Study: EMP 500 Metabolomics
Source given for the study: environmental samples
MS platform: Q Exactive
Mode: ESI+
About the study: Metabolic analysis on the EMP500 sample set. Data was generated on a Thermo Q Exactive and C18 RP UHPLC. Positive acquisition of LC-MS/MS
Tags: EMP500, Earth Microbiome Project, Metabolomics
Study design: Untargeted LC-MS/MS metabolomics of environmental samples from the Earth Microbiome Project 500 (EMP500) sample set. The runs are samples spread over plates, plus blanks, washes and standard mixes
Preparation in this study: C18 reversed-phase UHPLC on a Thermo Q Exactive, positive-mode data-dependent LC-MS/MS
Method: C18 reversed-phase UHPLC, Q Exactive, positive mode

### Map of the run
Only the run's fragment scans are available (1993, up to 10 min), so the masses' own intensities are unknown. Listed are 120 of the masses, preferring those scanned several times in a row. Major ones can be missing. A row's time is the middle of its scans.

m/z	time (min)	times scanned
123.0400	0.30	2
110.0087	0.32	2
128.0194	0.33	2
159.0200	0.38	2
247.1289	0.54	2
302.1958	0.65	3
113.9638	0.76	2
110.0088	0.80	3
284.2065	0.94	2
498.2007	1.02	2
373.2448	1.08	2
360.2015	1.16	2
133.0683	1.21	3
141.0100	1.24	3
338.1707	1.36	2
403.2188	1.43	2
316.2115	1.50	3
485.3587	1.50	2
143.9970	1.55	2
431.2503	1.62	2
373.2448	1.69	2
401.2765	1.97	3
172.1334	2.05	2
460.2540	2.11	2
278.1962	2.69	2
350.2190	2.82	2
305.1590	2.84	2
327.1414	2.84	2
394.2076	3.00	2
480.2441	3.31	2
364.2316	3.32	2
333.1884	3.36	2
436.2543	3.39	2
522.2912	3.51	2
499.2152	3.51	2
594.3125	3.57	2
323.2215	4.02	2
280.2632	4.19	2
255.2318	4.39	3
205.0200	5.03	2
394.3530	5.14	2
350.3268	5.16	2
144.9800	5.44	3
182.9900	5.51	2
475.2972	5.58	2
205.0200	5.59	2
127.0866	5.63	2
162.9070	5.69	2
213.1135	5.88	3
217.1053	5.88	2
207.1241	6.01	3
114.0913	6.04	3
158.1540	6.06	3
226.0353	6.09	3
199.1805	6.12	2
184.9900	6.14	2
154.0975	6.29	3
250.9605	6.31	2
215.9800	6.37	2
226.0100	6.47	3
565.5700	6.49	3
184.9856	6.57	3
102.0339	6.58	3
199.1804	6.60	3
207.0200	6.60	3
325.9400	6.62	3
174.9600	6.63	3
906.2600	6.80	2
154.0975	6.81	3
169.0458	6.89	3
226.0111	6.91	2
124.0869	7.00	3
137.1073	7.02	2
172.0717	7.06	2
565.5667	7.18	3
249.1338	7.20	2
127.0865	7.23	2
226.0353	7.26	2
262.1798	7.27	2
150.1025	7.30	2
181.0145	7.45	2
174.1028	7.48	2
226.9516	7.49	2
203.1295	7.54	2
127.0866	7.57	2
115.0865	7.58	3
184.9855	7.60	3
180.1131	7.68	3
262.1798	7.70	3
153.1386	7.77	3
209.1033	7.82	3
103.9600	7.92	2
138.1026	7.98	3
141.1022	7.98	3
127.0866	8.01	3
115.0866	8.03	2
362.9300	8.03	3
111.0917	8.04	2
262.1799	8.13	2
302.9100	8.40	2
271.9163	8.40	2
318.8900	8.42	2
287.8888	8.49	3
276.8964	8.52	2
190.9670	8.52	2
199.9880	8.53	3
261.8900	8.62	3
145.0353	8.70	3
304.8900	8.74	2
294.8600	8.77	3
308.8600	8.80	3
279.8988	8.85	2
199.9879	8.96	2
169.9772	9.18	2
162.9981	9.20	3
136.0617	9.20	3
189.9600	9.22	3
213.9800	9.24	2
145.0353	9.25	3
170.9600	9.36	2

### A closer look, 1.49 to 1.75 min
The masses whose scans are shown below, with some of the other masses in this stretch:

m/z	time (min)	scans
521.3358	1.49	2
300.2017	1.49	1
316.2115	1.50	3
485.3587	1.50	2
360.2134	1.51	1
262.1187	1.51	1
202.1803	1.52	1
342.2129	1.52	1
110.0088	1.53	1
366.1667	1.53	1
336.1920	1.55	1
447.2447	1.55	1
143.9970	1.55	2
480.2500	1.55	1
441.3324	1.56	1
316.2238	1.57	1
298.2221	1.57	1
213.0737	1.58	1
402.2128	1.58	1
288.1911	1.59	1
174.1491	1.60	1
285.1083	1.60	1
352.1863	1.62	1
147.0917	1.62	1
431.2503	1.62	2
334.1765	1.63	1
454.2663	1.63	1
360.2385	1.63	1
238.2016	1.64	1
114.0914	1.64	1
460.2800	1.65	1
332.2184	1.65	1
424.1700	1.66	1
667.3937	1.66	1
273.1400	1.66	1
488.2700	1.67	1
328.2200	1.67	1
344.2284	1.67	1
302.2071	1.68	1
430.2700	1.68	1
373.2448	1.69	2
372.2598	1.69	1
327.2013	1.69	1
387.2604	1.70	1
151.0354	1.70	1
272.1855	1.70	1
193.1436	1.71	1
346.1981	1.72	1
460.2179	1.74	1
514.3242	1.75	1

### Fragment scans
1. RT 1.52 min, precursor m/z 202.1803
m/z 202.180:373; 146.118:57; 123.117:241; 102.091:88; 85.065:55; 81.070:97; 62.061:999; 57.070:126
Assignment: Fragment formulas: 146.118 C7H16NO2+, 123.117 C9H15+, 102.091 C5H12NO+, 81.070 C6H9+, 62.061 C2H8NO+, 57.070 C4H9+. [M+H]+ of C11H23NO2, probably 4-Hydroxy-1-(2-hydroxyethyl)-2,2,6,6-tetramethylpiperidine, CC1(C)CC(O)CC(C)(C)N1CCO.
Possible structures for C11H23NO2 [M+H]+ (probability): 0.85 4-Hydroxy-1-(2-hydroxyethyl)-2,2,6,6-tetramethylpiperidine, CC1(C)CC(O)CC(C)(C)N1CCO | 0.15 not listed

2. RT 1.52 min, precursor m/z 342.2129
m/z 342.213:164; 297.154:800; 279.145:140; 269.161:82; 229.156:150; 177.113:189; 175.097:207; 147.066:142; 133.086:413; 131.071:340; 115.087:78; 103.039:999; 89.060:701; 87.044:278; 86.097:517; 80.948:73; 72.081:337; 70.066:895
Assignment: Best ion formula, uncertain: C14H32NO8+.

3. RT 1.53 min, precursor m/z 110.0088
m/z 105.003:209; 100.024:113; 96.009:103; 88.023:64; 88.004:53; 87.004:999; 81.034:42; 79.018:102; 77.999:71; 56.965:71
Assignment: Likely magnesium adduct ion: MgC3H4NO2+.

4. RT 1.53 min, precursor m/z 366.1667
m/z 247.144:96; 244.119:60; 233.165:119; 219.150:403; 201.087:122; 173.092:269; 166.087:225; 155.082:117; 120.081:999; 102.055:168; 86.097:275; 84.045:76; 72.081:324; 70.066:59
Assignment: [M+H]+ of C17H23N3O6; a weak lead is Glu-Ala-Phe, CC(NC(=O)C(N)CCC(=O)O)C(=O)NC(Cc1ccccc1)C(=O)O or something close to it.
Possible structures for C17H23N3O6 [M+H]+ (probability): 0.42 Glu-Ala-Phe, CC(NC(=O)C(N)CCC(=O)O)C(=O)NC(Cc1ccccc1)C(=O)O | 0.58 not listed

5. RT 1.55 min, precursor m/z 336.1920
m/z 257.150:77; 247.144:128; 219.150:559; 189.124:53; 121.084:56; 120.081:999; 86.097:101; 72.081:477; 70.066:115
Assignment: Likely formula C17H25N3O4 ([M+H]+, ion C17H26N3O4+).
Possible structures for C17H25N3O4 [M+H]+ (probability): 0.45 Phe-Val-Ala, CC(NC(=O)C(NC(=O)C(N)Cc1ccccc1)C(C)C)C(=O)O | 0.08 Phe-Ala-Val, CC(NC(=O)C(N)Cc1ccccc1)C(=O)NC(C(=O)O)C(C)C | 0.47 not listed

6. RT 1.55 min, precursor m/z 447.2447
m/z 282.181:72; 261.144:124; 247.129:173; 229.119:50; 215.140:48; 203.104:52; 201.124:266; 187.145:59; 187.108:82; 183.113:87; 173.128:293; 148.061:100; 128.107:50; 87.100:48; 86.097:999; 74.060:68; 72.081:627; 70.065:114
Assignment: Likely formula C19H34N4O8 ([M+H]+, ion C19H35N4O8+).

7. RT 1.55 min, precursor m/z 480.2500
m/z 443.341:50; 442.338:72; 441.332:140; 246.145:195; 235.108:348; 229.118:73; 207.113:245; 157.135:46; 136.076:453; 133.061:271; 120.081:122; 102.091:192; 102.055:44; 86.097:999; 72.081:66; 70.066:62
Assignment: Low-mass fragments fit 120.081 C8H10N+, 86.097 C5H12N+, 72.081 C4H10N+, 70.066 C4H8N+. Commonly read as 86.097 (leucine or isoleucine immonium), though other structures fit. Formula: undetermined. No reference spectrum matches.

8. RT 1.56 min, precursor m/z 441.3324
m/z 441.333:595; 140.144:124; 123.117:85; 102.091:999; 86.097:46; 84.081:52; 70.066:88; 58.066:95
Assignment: Likely formula C24H44N2O5 ([M+H]+, ion C24H45N2O5+). Class: Piperidines.
Possible structures for C24H44N2O5 [M+H]+ (probability): 0.16 CC1(C)CC(OC(=O)CCC(=O)OC2CC(C)(C)N(CCO)C(C)(C)C2)CC(C)(C)N1 (in silico) | 0.84 not listed

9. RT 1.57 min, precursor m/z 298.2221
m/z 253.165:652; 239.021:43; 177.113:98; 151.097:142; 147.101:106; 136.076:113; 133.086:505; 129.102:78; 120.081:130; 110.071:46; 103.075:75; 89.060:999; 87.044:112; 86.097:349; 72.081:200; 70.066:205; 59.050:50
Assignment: Losses from the precursor: C2H7N to 253.165. Best ion formula, uncertain: C13H32NO6+. A better scan would help confirm this.

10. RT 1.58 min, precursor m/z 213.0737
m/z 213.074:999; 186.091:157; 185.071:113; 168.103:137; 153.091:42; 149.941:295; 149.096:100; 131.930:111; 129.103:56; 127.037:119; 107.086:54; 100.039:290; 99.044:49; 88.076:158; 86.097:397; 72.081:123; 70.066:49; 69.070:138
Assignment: Low-mass fragments fit 70.066 C4H8N+, 69.070 C5H9+. Formula: undetermined. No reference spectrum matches.

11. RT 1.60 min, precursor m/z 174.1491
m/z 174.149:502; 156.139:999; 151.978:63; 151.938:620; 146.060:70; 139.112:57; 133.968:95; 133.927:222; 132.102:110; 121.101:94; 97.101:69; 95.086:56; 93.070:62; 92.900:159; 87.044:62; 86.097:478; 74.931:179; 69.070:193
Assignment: Fragment formulas: 156.139 C9H18NO+, 132.102 C6H14NO2+, 121.101 C9H13+, 97.101 C7H13+, 86.097 C5H12N+, 69.070 C5H9+. Ion formula C9H20NO2+; adduct and structure open.

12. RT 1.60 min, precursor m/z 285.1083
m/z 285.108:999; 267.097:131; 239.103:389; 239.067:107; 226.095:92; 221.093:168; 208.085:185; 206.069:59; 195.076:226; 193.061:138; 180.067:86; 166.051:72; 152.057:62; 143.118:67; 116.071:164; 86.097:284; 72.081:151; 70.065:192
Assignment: Likely formula C12H16N2O6 ([M+H]+, ion C12H17N2O6+). Class: Carboxylic acids and derivatives.
Possible structures for C12H16N2O6 [M+H]+ (probability): 0.05 O=C(O)CC1=C(NCCO)C(=O)C=C(NCCO)C1=O (in silico) | 0.04 COC1=C(NCC(=O)O)C=C(CO)CC1=NCC(=O)O (in silico) | 0.03 O=C(O)C1=CC(=CC=NCC(O)CO)CC(C(=O)O)N1 (in silico) | 0.03 COC1=CCC(=NC(CO)C(=O)O)C=C1NCC(=O)O (in silico) | 0.85 not listed

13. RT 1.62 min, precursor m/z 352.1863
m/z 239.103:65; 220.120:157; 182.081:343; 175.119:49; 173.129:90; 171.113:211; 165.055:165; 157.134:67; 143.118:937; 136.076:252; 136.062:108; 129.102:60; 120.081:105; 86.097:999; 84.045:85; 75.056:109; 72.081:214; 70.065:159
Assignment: Likely formula C17H25N3O5 ([M+H]+, ion C17H26N3O5+).
Possible structures for C17H25N3O5 [M+H]+ (probability): 0.07 Gly-Leu-Tyr, CC(C)CC(NC(=O)CN)C(=O)NC(Cc1ccc(O)cc1)C(=O)O | 0.06 Gly-Ile-Tyr, CCC(C)C(NC(=O)CN)C(=O)NC(Cc1ccc(O)cc1)C(=O)O | 0.06 Ile-Gly-Tyr, CCC(C)C(N)C(=O)NCC(=O)NC(Cc1ccc(O)cc1)C(=O)O | 0.05 Leu-Gly-Tyr, CC(C)CC(N)C(=O)NCC(=O)NC(Cc1ccc(O)cc1)C(=O)O | 0.76 not listed

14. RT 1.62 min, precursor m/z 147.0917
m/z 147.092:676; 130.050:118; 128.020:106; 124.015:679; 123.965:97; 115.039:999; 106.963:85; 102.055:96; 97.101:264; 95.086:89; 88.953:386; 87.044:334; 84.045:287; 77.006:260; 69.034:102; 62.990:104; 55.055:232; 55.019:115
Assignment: Low-mass fragments fit 97.101 C7H13+, 55.055 C4H7+. Formula: undetermined. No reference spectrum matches.

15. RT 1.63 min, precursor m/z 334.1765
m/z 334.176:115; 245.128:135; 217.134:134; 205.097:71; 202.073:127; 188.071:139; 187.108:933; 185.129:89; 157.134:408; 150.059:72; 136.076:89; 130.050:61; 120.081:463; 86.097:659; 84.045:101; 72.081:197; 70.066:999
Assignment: Comes out with scan 13, and the two masses fit one molecule, C17H25N3O5, as [M+H]+ there and [M+H-H2O]+ here. That would make the ion C17H24N3O4+.

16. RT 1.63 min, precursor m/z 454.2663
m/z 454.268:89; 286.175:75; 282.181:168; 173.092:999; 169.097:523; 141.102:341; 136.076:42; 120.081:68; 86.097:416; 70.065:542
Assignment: Best ion formula, uncertain: C21H36N5O6+. Another ion of the same compound would help confirm this.

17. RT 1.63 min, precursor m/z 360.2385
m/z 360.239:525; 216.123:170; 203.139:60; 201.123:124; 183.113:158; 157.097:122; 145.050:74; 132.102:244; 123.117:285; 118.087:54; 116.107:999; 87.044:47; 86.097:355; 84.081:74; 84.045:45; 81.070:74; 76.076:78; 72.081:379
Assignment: Best ion formula, uncertain: C18H34NO6+.

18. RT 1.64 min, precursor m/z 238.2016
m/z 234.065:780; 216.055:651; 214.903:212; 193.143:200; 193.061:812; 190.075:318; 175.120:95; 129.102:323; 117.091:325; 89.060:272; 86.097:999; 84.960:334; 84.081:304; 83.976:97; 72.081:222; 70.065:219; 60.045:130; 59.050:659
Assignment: Losses from the precursor: C2H7N to 193.143. Best ion formula, uncertain: C11H28NO4+. A better scan would help confirm this.

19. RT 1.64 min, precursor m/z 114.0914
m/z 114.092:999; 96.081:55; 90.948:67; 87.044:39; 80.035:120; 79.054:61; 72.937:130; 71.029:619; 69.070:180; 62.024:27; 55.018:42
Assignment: Losses from the precursor: CH3NO to 69.070. Best ion formula, uncertain: C6H12NO+.

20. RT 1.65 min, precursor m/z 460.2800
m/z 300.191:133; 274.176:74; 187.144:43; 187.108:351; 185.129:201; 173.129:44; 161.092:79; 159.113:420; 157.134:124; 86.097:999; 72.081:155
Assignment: Assigned product ions: 300.191 C14H26N3O4+, 187.108 C8H15N2O3+, 185.129 C9H17N2O2+, 159.113 C7H15N2O2+, 86.097 C5H12N+, 72.081 C4H10N+. Likely formula C20H37N5O7 ([M+H]+, ion C20H38N5O7+). Class: Carboxylic acids and derivatives.
Possible structures for C20H37N5O7 [M+H]+ (probability): 0.11 CCC(C)C(NC(=O)C(NC(=O)C(N)CO)C(C)C)C(=O)NC(C)C(=O)NC(C)C(=O)O (in silico) | 0.89 not listed

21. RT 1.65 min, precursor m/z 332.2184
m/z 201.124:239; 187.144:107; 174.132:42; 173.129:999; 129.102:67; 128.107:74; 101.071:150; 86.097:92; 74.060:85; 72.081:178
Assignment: Likely formula C15H29N3O5 ([M+H]+, ion C15H30N3O5+).
Possible structures for C15H29N3O5 [M+H]+ (probability): 0.20 Thr-Val-Leu, CC(C)CC(NC(=O)C(NC(=O)C(N)C(C)O)C(C)C)C(=O)O | 0.14 Thr-Val-Ile, CCC(C)C(NC(=O)C(NC(=O)C(N)C(C)O)C(C)C)C(=O)O | 0.66 not listed

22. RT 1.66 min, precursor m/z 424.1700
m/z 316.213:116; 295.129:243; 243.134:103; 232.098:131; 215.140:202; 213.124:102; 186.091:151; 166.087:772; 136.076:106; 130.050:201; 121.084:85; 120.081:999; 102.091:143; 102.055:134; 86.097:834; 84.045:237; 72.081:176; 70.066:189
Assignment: Likely formula C19H25N3O8 ([M+H]+, ion C19H26N3O8+). Class: Carboxylic acids and derivatives.
Possible structures for C19H25N3O8 [M+H]+ (probability): 0.17 NC(CCC(=O)NC(CCC(=O)NC(Cc1ccccc1)C(=O)O)C(=O)O)C(=O)O (in silico) | 0.03 NC(CCC(=O)NC(CCC(=O)O)C(=O)NC(Cc1ccccc1)C(=O)O)C(=O)O (in silico) | 0.80 not listed

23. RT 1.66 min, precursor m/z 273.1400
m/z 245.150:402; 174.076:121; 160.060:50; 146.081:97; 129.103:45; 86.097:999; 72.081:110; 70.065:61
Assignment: Low-mass fragments fit 86.097 C5H12N+, 72.081 C4H10N+, 70.065 C4H8N+. Commonly read as 86.097 (leucine or isoleucine immonium), though other structures fit. Formula: undetermined. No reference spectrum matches.

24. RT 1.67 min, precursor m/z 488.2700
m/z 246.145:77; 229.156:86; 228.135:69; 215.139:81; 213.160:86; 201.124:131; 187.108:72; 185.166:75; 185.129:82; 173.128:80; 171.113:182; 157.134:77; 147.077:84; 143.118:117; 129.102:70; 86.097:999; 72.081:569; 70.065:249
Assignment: Fragments: 171.113 C8H15N2O2+, 86.097 C5H12N+, 72.081 C4H10N+, 70.065 C4H8N+. Best ion formula, uncertain: C21H38N5O8+.

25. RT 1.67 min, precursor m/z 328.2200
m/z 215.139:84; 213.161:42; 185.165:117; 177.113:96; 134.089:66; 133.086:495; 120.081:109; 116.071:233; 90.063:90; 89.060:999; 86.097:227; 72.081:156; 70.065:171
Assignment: Low-mass fragments fit 116.071 C5H10NO2+, 89.060 C4H9O2+, 86.097 C5H12N+, 72.081 C4H10N+, 70.065 C4H8N+. Commonly read as 89.060 (polyethylene glycol unit), 86.097 (leucine or isoleucine immonium), 70.065 (proline immonium), though other structures fit. Formula: undetermined. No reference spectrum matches.

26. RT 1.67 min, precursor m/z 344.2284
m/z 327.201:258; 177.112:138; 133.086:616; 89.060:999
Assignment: Best structure, with high confidence: heptaethylene glycol, OCCOCCOCCOCCOCCOCCOCCO (C14H30O8, [M+NH4]+). Class: Organooxygen compounds.
Possible structures for C14H30O8 [M+NH4]+ (probability): 0.96 heptaethylene glycol, OCCOCCOCCOCCOCCOCCOCCO | 0.04 not listed

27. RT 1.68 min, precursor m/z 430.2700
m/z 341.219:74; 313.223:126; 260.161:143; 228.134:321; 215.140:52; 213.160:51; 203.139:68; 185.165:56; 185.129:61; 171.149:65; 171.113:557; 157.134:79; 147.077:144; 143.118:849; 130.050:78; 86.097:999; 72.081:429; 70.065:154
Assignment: Low-mass fragments fit 147.077 C5H11N2O3+, 130.050 C5H8NO3+, 86.097 C5H12N+, 72.081 C4H10N+, 70.065 C4H8N+. Commonly read as 86.097 (leucine or isoleucine immonium), 70.065 (proline immonium), though other structures fit. Ranked ion formulas (unconfirmed): C24H36N3O4+ 0.38. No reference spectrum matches.

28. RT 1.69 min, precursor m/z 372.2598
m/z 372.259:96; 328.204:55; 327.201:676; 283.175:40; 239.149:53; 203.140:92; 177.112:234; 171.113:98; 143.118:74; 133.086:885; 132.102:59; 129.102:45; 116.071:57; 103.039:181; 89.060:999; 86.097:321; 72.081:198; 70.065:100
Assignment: Losses from the precursor: C2H7N to 327.201. Best ion formula, uncertain: C16H38NO8+. Class: Organooxygen compounds.

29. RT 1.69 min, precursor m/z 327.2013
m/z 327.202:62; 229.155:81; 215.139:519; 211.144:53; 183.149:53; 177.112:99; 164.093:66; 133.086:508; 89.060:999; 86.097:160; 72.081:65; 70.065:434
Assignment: Comes out with scan 26, and the two masses fit one molecule, C14H30O8, as [M+NH4]+ there and [M+H]+ here. From this scan alone: Low-mass fragments fit 89.060 C4H9O2+, 86.097 C5H12N+, 72.081 C4H10N+, 70.065 C4H8N+. Commonly read as 89.060 (polyethylene glycol unit), 86.097 (leucine or isoleucine immonium), 70.065 (proline immonium), though other structures fit. Formula: undetermined. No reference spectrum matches.

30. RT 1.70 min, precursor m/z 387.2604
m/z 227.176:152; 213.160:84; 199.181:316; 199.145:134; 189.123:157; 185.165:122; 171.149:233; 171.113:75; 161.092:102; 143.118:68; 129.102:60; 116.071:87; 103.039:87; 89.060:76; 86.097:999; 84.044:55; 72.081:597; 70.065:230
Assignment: Likely formula C18H34N4O5 ([M+H]+, ion C18H35N4O5+). Class: Polypeptides.

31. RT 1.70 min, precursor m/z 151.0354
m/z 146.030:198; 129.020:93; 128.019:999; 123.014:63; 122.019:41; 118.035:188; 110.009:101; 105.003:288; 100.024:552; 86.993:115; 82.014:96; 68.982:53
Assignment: Likely magnesium adduct ion: MgC5H7N2O2+.

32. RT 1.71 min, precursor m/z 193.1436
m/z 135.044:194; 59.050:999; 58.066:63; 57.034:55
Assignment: Likely formula C9H20O4 ([M+H]+, ion C9H21O4+). Class: Organooxygen compounds.
Possible structures for C9H20O4 [M+H]+ (probability): 0.34 2-[2-(2-hydroxypropoxy)propoxy]propan-1-ol, CC(O)COC(C)COC(C)CO | 0.28 3-[3-(3-hydroxypropoxy)propoxy]propan-1-ol, OCCCOCCCOCCCO | 0.05 1-[2-(2-hydroxypropoxy)propoxy]propan-2-ol, CC(O)COCC(C)OCC(C)O | 0.33 not listed

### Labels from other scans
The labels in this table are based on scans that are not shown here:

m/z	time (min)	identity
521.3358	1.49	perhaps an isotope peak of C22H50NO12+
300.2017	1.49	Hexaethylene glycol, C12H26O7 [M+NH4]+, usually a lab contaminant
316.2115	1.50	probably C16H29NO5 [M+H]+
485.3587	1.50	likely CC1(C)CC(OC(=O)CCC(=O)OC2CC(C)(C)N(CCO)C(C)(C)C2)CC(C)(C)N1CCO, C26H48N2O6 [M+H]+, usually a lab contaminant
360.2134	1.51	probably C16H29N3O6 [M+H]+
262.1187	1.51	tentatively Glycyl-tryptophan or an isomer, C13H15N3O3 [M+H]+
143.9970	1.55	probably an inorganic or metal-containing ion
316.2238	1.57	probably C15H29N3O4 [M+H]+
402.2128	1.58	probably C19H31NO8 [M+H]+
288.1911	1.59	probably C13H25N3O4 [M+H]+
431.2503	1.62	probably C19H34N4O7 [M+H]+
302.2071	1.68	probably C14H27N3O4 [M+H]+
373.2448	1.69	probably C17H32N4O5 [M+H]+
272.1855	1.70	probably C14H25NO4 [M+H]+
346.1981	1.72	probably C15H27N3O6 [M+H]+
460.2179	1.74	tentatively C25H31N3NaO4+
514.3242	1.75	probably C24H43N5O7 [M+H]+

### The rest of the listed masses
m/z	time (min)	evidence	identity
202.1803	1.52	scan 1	likely 4-Hydroxy-1-(2-hydroxyethyl)-2,2,6,6-tetramethylpiperidine, C11H23NO2 [M+H]+, usually a lab contaminant
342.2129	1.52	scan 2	tentatively C14H32NO8+
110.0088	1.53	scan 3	probably a magnesium adduct ion
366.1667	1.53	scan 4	tentatively Glu-Ala-Phe or an isomer, C17H23N3O6 [M+H]+
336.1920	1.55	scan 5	probably C17H25N3O4 [M+H]+
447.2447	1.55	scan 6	probably C19H34N4O8 [M+H]+
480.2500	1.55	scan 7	unassigned
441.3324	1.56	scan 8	probably C24H44N2O5 [M+H]+
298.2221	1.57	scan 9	tentatively C13H32NO6+
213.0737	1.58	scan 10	unassigned
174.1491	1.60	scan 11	C9H20NO2+
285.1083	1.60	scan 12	probably C12H16N2O6 [M+H]+
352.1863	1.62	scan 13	probably C17H25N3O5 [M+H]+
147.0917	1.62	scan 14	unassigned
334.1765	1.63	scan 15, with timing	probably [M+H-H2O]+ of the molecule that gives 352.1863 (C17H25N3O5)
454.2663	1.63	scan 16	tentatively C21H36N5O6+
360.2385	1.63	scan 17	tentatively C18H34NO6+
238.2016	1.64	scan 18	tentatively C11H28NO4+
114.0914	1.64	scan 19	tentatively C6H12NO+
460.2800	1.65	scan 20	probably C20H37N5O7 [M+H]+
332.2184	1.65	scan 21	probably C15H29N3O5 [M+H]+
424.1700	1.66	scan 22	probably C19H25N3O8 [M+H]+
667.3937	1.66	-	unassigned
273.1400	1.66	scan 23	unassigned
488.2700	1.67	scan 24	tentatively C21H38N5O8+
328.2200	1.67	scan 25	unassigned
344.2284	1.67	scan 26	heptaethylene glycol, C14H30O8 [M+NH4]+, usually a lab contaminant
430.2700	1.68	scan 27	unassigned
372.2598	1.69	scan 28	tentatively C16H38NO8+, in a PEG-type series, so probably a contaminant
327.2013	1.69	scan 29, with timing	probably [M+H]+ of the molecule that gives 344.2284 (heptaethylene glycol), usually a lab contaminant
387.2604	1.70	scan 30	probably C18H34N4O5 [M+H]+
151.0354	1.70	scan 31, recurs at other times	probably a magnesium adduct ion (perhaps background, or a peak's tail)
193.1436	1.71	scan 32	probably C9H20O4 [M+H]+

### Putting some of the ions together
- At 1.62 min, 2 masses probably come from one molecule, C17H25N3O5: 352.1863 [M+H]+ and 334.1765 [M+H-H2O]+.
- At 1.67 min, 2 masses probably come from one molecule, heptaethylene glycol (C14H30O8), usually a lab contaminant: 344.2284 [M+NH4]+ and 327.2013 [M+H]+.